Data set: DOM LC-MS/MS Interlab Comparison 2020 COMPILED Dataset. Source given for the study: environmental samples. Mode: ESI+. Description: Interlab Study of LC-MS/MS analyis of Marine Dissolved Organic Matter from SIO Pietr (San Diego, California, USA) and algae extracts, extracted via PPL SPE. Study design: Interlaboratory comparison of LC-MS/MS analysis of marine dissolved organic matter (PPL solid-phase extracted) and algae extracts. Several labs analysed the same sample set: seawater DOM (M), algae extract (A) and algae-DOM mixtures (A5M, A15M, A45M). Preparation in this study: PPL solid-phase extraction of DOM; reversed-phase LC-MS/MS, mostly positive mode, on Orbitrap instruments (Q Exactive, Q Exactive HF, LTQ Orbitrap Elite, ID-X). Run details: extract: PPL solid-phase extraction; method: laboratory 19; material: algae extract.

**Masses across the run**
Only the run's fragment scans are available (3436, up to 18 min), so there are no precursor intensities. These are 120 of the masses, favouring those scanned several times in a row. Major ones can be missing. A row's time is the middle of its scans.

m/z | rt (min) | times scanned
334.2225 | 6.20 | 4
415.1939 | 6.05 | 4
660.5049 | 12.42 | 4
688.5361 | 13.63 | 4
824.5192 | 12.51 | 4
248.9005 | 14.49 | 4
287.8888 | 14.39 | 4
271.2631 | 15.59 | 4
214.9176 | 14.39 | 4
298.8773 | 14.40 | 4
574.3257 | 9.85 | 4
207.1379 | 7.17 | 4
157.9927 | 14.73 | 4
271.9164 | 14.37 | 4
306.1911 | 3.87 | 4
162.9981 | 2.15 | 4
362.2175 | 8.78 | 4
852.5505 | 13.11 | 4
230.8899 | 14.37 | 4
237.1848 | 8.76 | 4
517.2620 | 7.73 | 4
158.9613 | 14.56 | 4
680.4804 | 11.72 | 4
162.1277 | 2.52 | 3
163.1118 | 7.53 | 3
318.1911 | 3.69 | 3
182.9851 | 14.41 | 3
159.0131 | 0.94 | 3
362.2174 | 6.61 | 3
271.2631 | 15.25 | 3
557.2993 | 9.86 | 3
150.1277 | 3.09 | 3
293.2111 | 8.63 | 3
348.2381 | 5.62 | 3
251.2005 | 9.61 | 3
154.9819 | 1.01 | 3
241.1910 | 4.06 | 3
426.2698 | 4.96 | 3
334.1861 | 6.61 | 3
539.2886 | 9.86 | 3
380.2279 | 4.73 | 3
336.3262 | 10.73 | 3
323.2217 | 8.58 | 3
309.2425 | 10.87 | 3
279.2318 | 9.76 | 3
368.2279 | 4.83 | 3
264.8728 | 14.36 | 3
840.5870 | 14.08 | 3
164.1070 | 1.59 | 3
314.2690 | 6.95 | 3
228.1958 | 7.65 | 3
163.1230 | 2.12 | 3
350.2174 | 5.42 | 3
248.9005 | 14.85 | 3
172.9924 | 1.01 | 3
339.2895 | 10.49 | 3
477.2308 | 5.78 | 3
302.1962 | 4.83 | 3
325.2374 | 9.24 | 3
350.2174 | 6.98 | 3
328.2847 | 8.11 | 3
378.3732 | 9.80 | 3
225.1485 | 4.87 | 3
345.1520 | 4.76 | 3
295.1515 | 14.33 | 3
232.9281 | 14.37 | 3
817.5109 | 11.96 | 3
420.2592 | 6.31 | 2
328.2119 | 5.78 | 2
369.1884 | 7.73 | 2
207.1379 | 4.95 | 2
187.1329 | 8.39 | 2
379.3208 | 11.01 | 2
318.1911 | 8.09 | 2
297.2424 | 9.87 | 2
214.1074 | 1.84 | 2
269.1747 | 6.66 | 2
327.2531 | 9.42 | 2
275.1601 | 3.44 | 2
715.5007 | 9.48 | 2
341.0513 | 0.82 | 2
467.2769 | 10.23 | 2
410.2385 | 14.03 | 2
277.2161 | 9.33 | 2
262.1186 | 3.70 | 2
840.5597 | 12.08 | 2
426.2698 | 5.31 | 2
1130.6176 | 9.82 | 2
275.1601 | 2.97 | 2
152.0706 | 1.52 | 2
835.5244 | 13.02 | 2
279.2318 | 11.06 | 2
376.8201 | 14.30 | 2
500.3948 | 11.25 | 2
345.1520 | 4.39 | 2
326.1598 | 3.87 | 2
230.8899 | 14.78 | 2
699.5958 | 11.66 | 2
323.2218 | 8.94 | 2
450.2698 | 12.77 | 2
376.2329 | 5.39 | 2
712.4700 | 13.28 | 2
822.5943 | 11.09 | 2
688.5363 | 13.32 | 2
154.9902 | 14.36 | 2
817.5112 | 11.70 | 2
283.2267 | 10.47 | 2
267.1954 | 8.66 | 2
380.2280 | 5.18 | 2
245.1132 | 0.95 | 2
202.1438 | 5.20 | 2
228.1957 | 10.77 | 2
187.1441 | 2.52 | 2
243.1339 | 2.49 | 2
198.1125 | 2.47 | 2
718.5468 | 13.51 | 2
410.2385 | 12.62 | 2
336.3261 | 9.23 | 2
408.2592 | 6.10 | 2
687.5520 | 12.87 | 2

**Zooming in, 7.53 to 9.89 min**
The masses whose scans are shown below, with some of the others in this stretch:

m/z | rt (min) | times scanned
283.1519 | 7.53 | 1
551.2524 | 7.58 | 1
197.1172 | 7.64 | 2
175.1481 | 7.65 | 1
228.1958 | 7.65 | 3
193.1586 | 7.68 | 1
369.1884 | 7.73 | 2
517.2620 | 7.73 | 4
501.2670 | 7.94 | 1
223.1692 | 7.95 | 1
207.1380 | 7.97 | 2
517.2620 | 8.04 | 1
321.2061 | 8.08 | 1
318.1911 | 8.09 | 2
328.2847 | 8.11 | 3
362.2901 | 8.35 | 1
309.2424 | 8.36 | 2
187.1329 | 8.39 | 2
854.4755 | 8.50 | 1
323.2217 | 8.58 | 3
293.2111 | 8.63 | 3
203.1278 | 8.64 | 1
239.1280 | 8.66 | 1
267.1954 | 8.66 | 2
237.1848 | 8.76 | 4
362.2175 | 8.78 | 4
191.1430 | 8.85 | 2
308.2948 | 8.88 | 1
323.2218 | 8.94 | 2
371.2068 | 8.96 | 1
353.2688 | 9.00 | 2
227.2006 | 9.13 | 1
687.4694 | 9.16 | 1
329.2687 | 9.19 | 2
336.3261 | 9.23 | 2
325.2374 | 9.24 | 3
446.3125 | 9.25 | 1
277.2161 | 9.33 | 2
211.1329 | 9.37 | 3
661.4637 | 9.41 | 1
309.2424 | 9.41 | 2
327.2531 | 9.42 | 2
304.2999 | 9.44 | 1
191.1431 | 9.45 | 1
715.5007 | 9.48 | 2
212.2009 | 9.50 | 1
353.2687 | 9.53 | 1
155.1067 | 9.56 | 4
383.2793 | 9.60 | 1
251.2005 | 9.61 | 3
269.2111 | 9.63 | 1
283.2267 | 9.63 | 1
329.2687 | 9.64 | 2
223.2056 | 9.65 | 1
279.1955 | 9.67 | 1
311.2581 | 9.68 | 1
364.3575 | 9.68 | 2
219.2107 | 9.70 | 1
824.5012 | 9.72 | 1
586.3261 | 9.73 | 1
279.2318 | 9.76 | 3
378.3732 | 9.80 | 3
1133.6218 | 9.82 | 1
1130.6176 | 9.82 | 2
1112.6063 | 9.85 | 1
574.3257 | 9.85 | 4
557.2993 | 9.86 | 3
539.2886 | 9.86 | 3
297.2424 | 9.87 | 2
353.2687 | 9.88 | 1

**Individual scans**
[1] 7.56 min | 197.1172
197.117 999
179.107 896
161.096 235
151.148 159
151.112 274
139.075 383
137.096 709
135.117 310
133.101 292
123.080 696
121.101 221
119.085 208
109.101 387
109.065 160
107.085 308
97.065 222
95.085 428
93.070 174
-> C11H17O3+; most likely C11H16O3 as [M+H]+. No structure assigned. Confidence 0.77.
Ranked candidates for C11H16O3 [M+H]+: Loliolide, CC1(C)CC(O)CC2(C)OC(=O)C=C12 (0.15); not listed (0.85)
Peaks: 93.070 C7H9+; 95.085 C7H11+; 97.065 C6H9O+; 107.085 C8H11+ (C3H6O3 lost); 109.065 C7H9O+ (C4H8O2 lost); 109.101 C8H13+ (C3H4O3 lost); 119.085 C9H11+ (C2H6O3 lost); 133.101 C10H13+ (CH2O2 + H2O lost); 135.117 C10H15+ (CH2O3 lost); 139.075 C8H11O2+ (C3H6O lost); 151.112 C10H15O+ (CH2O2 lost); 161.096 C11H13O+ (2 H2O lost); 179.107 C11H15O2+ (H2O lost); 197.117 precursor

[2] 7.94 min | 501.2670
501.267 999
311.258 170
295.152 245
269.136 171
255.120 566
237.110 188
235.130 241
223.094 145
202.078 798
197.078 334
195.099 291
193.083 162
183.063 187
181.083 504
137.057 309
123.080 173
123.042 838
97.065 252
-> Best ion formula, uncertain: C23H42NaO10+. Confidence 0.61.
Peaks: 97.065 C6H9O+; 123.042 C5H8NaO2+; 137.057 C6H10NaO2+; 181.083 C8H14NaO3+; 183.063 C7H12NaO4+; 193.083 C9H14NaO3+; 195.099 C9H16NaO3+; 197.078 C8H14NaO4+; 223.094 C10H16NaO4+; 235.130 C12H20NaO3+; 237.110 C11H18NaO4+; 255.120 C11H20NaO5+; 269.136 C12H22NaO5+; 295.152 C14H24NaO5+; 311.258 C19H35O3+; 501.267 precursor

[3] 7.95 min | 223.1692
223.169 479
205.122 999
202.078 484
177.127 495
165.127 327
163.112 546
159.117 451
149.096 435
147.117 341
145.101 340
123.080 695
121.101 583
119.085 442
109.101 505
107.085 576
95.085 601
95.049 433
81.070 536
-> Composition C14H23O2+; not identified further. Confidence 0.99.
Peaks: 81.070 C6H9+; 95.049 C6H7O+; 95.085 C7H11+; 107.085 C8H11+; 109.101 C8H13+; 119.085 C9H11+; 145.101 C11H13+; 147.117 C11H15+ (C3H8O2 lost); 149.096 C10H13O+ (C4H10O lost); 159.117 C12H15+; 163.112 C11H15O+ (C3H8O lost); 165.127 C11H17O+ (C3H6O lost); 177.127 C12H17O+ (C2H6O lost); 223.169 precursor

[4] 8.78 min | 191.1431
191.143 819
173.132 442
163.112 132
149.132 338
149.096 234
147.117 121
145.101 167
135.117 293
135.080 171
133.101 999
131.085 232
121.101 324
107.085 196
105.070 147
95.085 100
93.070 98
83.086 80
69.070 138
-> Level 3: related to the [M+H-2H2O]+ ion of Dihydrojasmonic Acid, CCCCCC1C(=O)CCC1CC(=O)O, with +CH2 (+14.0157 Da). That gives C13H19O+. Probably one more CH2 (methylated form or homolog); the site is not known. The link is tentative.
Peaks: 69.070 C5H9+; 83.086 C6H11+; 93.070 C7H9+ (C6H10O lost); 95.085 C7H11+ (C6H8O lost); 105.070 C8H9+ (C5H10O lost); 107.085 C8H11+ (C5H8O lost); 131.085 C10H11+ (C3H8O lost); 133.101 C10H13+ (C3H6O lost); 135.080 C9H11O+ (C4H8 lost); 135.117 C10H15+ (C3H4O lost); 145.101 C11H13+ (C2H6O lost); 147.117 C11H15+ (C2H4O lost); 149.096 C10H13O+ (C3H6 lost); 149.132 C11H17+ (C2H2O lost); 163.112 C11H15O+ (C2H4 lost); 173.132 C13H17+ (H2O lost); 191.143 precursor

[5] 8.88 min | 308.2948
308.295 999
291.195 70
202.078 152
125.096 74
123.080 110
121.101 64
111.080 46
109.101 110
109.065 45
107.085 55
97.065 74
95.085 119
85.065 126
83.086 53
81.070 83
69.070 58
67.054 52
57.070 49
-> Best ion formula, uncertain: C20H38NO+. Confidence 0.65.
Peaks: 57.070 C4H9+; 67.054 C5H7+; 69.070 C5H9+; 81.070 C6H9+; 83.086 C6H11+; 85.065 C5H9O+; 95.085 C7H11+; 97.065 C6H9O+; 107.085 C8H11+; 109.065 C7H9O+; 109.101 C8H13+; 111.080 C7H11O+; 308.295 precursor

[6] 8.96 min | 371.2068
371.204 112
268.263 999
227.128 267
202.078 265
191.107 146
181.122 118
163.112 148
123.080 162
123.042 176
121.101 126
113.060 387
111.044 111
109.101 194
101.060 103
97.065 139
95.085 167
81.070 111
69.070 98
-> C19H31O7+; most likely C19H30O7 as [M+H]+. No structure assigned. This ion alone may not settle the call. Confidence 0.74.
Peaks: 69.070 C5H9+; 81.070 C6H9+; 95.085 C7H11+; 97.065 C6H9O+; 101.060 C5H9O2+; 109.101 C8H13+; 111.044 C6H7O2+; 113.060 C6H9O2+; 163.112 C11H15O+; 181.122 C11H17O2+; 191.107 C12H15O2+; 227.128 C12H19O4+; 371.204 precursor

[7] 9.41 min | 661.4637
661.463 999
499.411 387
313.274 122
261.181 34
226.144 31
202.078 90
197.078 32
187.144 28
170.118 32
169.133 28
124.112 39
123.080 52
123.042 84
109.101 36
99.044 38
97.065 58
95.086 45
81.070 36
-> Level 4: C31H64F3N4O5P | [M+H]+.
Peaks: 81.070 C6H9+; 95.086 C7H11+; 97.065 C6H9O+; 99.044 C5H7O2+; 109.101 C8H13+; 123.042 C5H6F3+; 124.112 C8H14N+; 169.133 C9H17N2O+; 170.118 C9H16NO2+; 187.144 C9H19N2O2+; 197.078 C8H12F3O2+; 661.463 precursor

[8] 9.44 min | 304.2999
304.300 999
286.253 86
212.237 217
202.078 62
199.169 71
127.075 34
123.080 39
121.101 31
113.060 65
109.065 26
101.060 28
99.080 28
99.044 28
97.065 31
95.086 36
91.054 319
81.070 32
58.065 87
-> Composition C21H38N+; not identified further. Confidence 0.99. Class: Benzene and substituted derivatives.
Peaks: 58.065 C3H8N+; 81.070 C6H9+; 91.054 C7H7+; 95.086 C7H11+; 212.237 C14H30N+ (C7H8 lost); 304.300 precursor

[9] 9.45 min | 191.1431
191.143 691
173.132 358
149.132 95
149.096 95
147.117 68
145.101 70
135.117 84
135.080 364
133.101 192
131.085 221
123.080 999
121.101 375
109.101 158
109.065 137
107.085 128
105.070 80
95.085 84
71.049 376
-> Composition C13H19O+; not identified further. Confidence 1.00.
Peaks: 71.049 C4H7O+; 95.085 C7H11+ (C6H8O lost); 105.070 C8H9+ (C5H10O lost); 107.085 C8H11+ (C5H8O lost); 109.065 C7H9O+ (C6H10 lost); 109.101 C8H13+ (C5H6O lost); 131.085 C10H11+ (C3H8O lost); 133.101 C10H13+ (C3H6O lost); 135.080 C9H11O+ (C4H8 lost); 135.117 C10H15+ (C3H4O lost); 145.101 C11H13+ (C2H6O lost); 147.117 C11H15+ (C2H4O lost); 149.096 C10H13O+ (C3H6 lost); 149.132 C11H17+ (C2H2O lost); 173.132 C13H17+ (H2O lost); 191.143 precursor

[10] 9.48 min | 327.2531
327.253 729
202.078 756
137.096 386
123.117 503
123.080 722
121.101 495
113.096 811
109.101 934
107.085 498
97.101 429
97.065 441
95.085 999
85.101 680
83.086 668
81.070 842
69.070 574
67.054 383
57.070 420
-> Level 3: related to MG 18:1, with -C2H6 (-30.0470 Da). Ion C19H35O4+, neutral C19H34O4. The scaffold is a hypothesis.
Peaks: 57.070 C4H9+; 67.054 C5H7+; 69.070 C5H9+; 81.070 C6H9+; 83.086 C6H11+; 85.101 C6H13+; 95.085 C7H11+; 97.065 C6H9O+; 97.101 C7H13+; 107.085 C8H11+; 109.101 C8H13+; 327.253 precursor

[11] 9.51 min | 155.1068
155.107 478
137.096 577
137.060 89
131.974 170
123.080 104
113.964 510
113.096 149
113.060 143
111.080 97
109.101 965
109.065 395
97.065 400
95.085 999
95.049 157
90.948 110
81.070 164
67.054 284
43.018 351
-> C9H15O2+; most likely C9H14O2 as [M+H]+. No structure assigned. Confidence 0.88.
Ranked candidates for C9H14O2 [M+H]+: 5-pentyl-3H-furan-2-one, CCCCCC1=CCC(=O)O1 (0.14); not listed (0.86)
Peaks: 43.018 C2H3O+; 67.054 C5H7+ (C4H8O2 lost); 81.070 C6H9+ (C3H6O2 lost); 95.049 C6H7O+ (C3H8O lost); 95.085 C7H11+ (C2H4O2 lost); 97.065 C6H9O+ (C3H6O lost); 109.065 C7H9O+ (C2H6O lost); 109.101 C8H13+ (CH2O2 lost); 111.080 C7H11O+ (C2H4O lost); 113.060 C6H9O2+ (C3H6 lost); 113.096 C7H13O+ (C2H2O lost); 155.107 precursor

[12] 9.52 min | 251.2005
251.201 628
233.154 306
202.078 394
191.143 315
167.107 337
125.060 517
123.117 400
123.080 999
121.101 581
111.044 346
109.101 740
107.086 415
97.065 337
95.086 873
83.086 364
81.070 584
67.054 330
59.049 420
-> C16H27O2+; most likely C16H26O2 as [M+H]+. No structure assigned. Confidence 0.95.
Peaks: 59.049 C3H7O+; 67.054 C5H7+; 81.070 C6H9+; 83.086 C6H11+; 95.086 C7H11+; 97.065 C6H9O+; 107.086 C8H11+; 109.101 C8H13+; 111.044 C6H7O2+; 125.060 C7H9O2+; 167.107 C10H15O2+ (C6H12 lost); 191.143 C13H19O+ (C3H8O lost); 251.201 precursor

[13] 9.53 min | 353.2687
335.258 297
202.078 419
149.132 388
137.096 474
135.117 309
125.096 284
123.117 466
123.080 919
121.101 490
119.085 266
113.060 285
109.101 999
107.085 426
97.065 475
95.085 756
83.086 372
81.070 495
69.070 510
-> Composition C21H37O4+; not identified further. Confidence 1.00.
Peaks: 69.070 C5H9+; 81.070 C6H9+; 83.086 C6H11+; 95.085 C7H11+; 97.065 C6H9O+; 107.085 C8H11+; 109.101 C8H13+; 113.060 C6H9O2+; 119.085 C9H11+; 135.117 C10H15+; 149.132 C11H17+; 335.258 C21H35O3+ (H2O lost)

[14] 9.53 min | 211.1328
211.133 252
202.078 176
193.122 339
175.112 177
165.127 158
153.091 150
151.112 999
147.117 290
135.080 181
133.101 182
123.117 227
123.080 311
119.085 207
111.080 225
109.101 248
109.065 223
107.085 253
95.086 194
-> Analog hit: Methyl jasmonate | CCC=CCC1C(=O)CCC1CC(=O)OC | [M+H]+ | delta -14.0157 | -CH2. Formula C12H18O3, [M+H]+. The formula is firmer than the structure.
Peaks: 95.086 C7H11+; 107.085 C8H11+; 109.065 C7H9O+; 109.101 C8H13+; 111.080 C7H11O+; 119.085 C9H11+ (C3H8O3 lost); 133.101 C10H13+ (C2H6O3 lost); 135.080 C9H11O+ (C3H8O2 lost); 147.117 C11H15+ (CH2O2 + H2O lost); 151.112 C10H15O+ (C2H4O2 lost); 165.127 C11H17O+ (CH2O2 lost); 175.112 C12H15O+ (2 H2O lost); 193.122 C12H17O2+ (H2O lost); 211.133 precursor

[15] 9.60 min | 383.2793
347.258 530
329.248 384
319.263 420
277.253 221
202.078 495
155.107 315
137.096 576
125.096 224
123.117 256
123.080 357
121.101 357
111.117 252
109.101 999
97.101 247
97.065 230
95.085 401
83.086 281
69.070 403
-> Composition C22H39O5+; not identified further. Confidence 1.00.
Peaks: 69.070 C5H9+; 83.086 C6H11+; 95.085 C7H11+; 97.065 C6H9O+; 97.101 C7H13+; 109.101 C8H13+; 111.117 C8H15+; 155.107 C9H15O2+; 277.253 C19H33O+; 319.263 C21H35O2+ (CH2O2 + H2O lost); 329.248 C22H33O2+ (3 H2O lost); 347.258 C22H35O3+ (2 H2O lost)

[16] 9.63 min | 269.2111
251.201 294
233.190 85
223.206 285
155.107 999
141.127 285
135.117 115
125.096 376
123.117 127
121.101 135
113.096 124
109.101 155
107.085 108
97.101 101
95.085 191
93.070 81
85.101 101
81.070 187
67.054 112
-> A weak lead: FA 16:2;O, C16H28O3, [M+H]+. Confidence 0.61.
Peaks: 67.054 C5H7+; 81.070 C6H9+; 85.101 C6H13+; 93.070 C7H9+; 95.085 C7H11+; 97.101 C7H13+; 107.085 C8H11+; 109.101 C8H13+; 113.096 C7H13O+; 135.117 C10H15+; 141.127 C9H17O+; 155.107 C9H15O2+; 223.206 C15H27O+ (CH2O2 lost); 233.190 C16H25O+ (2 H2O lost); 251.201 C16H27O2+ (H2O lost)

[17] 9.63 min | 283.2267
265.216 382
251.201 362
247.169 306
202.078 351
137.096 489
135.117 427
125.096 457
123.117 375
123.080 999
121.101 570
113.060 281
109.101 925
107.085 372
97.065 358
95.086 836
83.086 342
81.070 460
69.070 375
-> Composition C17H31O3+; not identified further. Confidence 0.99.
Peaks: 69.070 C5H9+; 81.070 C6H9+; 83.086 C6H11+; 95.086 C7H11+; 97.065 C6H9O+; 107.085 C8H11+; 109.101 C8H13+; 113.060 C6H9O2+; 135.117 C10H15+; 251.201 C16H27O2+ (CH4O lost); 265.216 C17H29O2+ (H2O lost)

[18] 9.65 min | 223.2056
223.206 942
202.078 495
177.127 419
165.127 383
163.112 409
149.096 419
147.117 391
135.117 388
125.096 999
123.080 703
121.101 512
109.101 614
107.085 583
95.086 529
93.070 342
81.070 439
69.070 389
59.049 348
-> Composition C15H27O+; not identified further. Confidence 1.00.
Peaks: 59.049 C3H7O+; 69.070 C5H9+; 81.070 C6H9+; 93.070 C7H9+; 95.086 C7H11+; 107.085 C8H11+; 109.101 C8H13+; 135.117 C10H15+ (C5H12O lost); 165.127 C11H17O+ (C4H10 lost); 223.206 precursor

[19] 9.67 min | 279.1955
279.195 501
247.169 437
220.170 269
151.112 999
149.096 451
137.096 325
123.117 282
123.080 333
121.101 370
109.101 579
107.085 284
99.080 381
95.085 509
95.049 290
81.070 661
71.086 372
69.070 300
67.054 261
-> Composition C17H27O3+; not identified further. Confidence 0.99.
Peaks: 67.054 C5H7+; 69.070 C5H9+; 71.086 C5H11+; 81.070 C6H9+; 95.049 C6H7O+; 95.085 C7H11+; 99.080 C6H11O+; 107.085 C8H11+; 109.101 C8H13+; 149.096 C10H13O+; 151.112 C10H15O+; 247.169 C16H23O2+ (CH4O lost); 279.195 precursor

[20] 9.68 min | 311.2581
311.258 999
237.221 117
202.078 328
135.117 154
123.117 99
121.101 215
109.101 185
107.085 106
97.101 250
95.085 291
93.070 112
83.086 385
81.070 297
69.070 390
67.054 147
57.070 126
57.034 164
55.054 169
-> Composition C19H35O3+; not identified further. Confidence 1.00.
Peaks: 55.054 C4H7+; 57.034 C3H5O+; 57.070 C4H9+; 67.054 C5H7+; 69.070 C5H9+; 81.070 C6H9+; 83.086 C6H11+; 93.070 C7H9+; 95.085 C7H11+; 97.101 C7H13+; 107.085 C8H11+; 109.101 C8H13+; 135.117 C10H15+; 237.221 C16H29O+ (C3H6O2 lost); 311.258 precursor

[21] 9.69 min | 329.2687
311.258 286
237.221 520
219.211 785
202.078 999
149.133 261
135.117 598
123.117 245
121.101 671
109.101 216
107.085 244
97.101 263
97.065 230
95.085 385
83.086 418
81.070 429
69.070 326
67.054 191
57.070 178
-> Composition C19H37O4+; not identified further. Confidence 1.00. Class: Glycerolipids.
Peaks: 57.070 C4H9+; 67.054 C5H7+; 69.070 C5H9+; 81.070 C6H9+; 83.086 C6H11+; 95.085 C7H11+; 97.065 C6H9O+; 97.101 C7H13+; 107.085 C8H11+; 109.101 C8H13+; 135.117 C10H15+; 149.133 C11H17+; 219.211 C16H27+; 237.221 C16H29O+ (C3H8O3 lost); 311.258 C19H35O3+ (H2O lost)

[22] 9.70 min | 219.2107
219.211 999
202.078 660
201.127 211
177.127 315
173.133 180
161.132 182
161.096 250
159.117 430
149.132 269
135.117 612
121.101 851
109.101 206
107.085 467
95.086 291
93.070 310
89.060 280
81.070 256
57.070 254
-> Composition C16H27+; not identified further. Possibly formed in the source. Confidence 1.00.
Peaks: 57.070 C4H9+; 81.070 C6H9+; 93.070 C7H9+; 95.086 C7H11+; 107.085 C8H11+; 109.101 C8H13+; 135.117 C10H15+ (C6H12 lost); 149.132 C11H17+ (C5H10 lost); 161.132 C12H17+ (C4H10 lost); 219.211 precursor

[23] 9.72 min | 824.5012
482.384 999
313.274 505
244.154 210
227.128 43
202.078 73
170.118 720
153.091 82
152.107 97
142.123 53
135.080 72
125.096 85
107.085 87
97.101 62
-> C40H74NO16+; most likely C40H73NO16 as [M+H]+. No structure assigned. Confidence 0.84.
Peaks: 97.101 C7H13+; 107.085 C8H11+; 135.080 C9H11O+; 142.123 C8H16NO+; 152.107 C9H14NO+; 153.091 C9H13O2+; 170.118 C9H16NO2+; 227.128 C12H19O4+; 244.154 C12H22NO4+; 313.274 C19H37O3+; 482.384 C28H52NO5+

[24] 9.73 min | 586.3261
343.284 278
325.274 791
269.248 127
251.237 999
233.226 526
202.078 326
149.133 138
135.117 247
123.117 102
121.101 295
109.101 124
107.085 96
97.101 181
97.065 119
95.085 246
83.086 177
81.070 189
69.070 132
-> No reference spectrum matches. No formula scored well. Low-mass fragments fit 149.133 C11H17+, 135.117 C10H15+, 109.101 C8H13+, 107.085 C8H11+, 97.101 C7H13+, 97.065 C6H9O+, 95.085 C7H11+, 83.086 C6H11+, 81.070 C6H9+, 69.070 C5H9+.

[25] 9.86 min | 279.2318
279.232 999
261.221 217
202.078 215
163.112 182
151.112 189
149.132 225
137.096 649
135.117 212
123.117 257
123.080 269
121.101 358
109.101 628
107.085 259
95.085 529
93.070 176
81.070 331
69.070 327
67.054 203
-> Composition C18H31O2+; not identified further. Confidence 0.99.
Peaks: 67.054 C5H7+; 69.070 C5H9+; 81.070 C6H9+; 93.070 C7H9+; 95.085 C7H11+; 107.085 C8H11+; 109.101 C8H13+; 135.117 C10H15+; 149.132 C11H17+; 151.112 C10H15O+; 163.112 C11H15O+; 261.221 C18H29O+ (H2O lost); 279.232 precursor

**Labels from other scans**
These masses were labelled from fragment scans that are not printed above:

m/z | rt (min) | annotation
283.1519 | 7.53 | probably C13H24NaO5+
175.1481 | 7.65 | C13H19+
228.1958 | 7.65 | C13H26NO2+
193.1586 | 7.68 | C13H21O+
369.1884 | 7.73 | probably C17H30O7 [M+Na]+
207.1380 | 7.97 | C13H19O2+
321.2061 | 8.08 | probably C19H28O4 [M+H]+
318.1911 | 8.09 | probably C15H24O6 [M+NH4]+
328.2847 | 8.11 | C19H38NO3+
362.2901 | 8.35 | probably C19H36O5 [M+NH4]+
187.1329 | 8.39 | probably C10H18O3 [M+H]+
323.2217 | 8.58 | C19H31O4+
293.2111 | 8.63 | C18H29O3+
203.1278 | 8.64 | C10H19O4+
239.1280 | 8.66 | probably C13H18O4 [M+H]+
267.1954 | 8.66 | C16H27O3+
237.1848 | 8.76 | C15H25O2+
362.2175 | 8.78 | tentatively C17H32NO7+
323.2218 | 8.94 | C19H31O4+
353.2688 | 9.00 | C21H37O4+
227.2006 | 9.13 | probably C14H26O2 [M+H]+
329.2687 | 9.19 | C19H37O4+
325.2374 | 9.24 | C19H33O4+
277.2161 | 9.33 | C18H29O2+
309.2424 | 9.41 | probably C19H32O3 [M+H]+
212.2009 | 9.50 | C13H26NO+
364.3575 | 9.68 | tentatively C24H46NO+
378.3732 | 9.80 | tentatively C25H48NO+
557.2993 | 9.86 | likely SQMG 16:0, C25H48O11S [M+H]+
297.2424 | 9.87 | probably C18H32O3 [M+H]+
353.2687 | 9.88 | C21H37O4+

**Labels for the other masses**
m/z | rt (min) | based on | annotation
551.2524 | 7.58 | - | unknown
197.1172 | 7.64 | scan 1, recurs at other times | probably C11H16O3 [M+H]+ (perhaps background, or a peak's tail)
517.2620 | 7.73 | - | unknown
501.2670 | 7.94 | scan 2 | tentatively C23H42NaO10+
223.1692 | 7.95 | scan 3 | C14H23O2+
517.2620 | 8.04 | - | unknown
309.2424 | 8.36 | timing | probably [M+H-2H2O]+ of the molecule that gives 362.2901 (C19H36O5)
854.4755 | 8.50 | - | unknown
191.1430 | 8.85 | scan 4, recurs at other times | C13H19O+ (perhaps background, or a peak's tail)
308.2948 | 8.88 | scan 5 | tentatively C20H38NO+
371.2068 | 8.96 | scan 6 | probably C19H30O7 [M+H]+
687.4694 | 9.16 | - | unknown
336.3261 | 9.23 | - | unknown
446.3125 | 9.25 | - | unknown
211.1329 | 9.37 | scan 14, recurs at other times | probably C12H18O3 [M+H]+ (perhaps background, or a peak's tail)
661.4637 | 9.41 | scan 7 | probably C31H64F3N4O5P [M+H]+
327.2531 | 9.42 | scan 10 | C19H35O4+
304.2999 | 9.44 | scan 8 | C21H38N+
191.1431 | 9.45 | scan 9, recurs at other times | C13H19O+ (perhaps background, or a peak's tail)
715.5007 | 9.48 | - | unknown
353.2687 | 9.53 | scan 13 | C21H37O4+
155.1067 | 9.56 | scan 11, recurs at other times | probably C9H14O2 [M+H]+ (perhaps background, or a peak's tail)
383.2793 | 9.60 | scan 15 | C22H39O5+
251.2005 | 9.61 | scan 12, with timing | probably [M+H-H2O]+ of the molecule that gives 269.2111 (tentatively FA 16:2;O)
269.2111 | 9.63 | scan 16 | tentatively FA 16:2;O, C16H28O3 [M+H]+
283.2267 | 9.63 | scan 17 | C17H31O3+
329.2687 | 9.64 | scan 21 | C19H37O4+
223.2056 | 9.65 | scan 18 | C15H27O+
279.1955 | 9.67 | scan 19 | C17H27O3+
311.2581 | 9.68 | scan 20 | C19H35O3+
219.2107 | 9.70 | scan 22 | C16H27+
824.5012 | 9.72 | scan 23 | probably C40H73NO16 [M+H]+
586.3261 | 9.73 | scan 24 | unknown
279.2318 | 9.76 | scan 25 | C18H31O2+
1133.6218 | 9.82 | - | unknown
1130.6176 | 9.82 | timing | probably [2M+NH4]+ of the molecule that gives 557.2993 (likely SQMG 16:0)
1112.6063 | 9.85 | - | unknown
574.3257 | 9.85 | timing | probably [M+NH4]+ of the molecule that gives 557.2993 (likely SQMG 16:0)
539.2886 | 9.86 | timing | probably [M+H-H2O]+ of the molecule that gives 557.2993 (likely SQMG 16:0)

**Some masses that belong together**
- At 8.35 min, 2 masses probably come from one molecule, C19H36O5: 362.2901 [M+NH4]+ and 309.2424 [M+H-2H2O]+.
- At 9.63 min, 2 masses probably come from one molecule, tentatively FA 16:2;O (C16H28O3): 269.2111 [M+H]+ and 251.2005 [M+H-H2O]+.
- At 9.86 min, 4 masses probably come from one molecule, likely SQMG 16:0 (C25H48O11S): 557.2993 [M+H]+, 574.3257 [M+NH4]+, 539.2886 [M+H-H2O]+ and 1130.6176 [2M+NH4]+.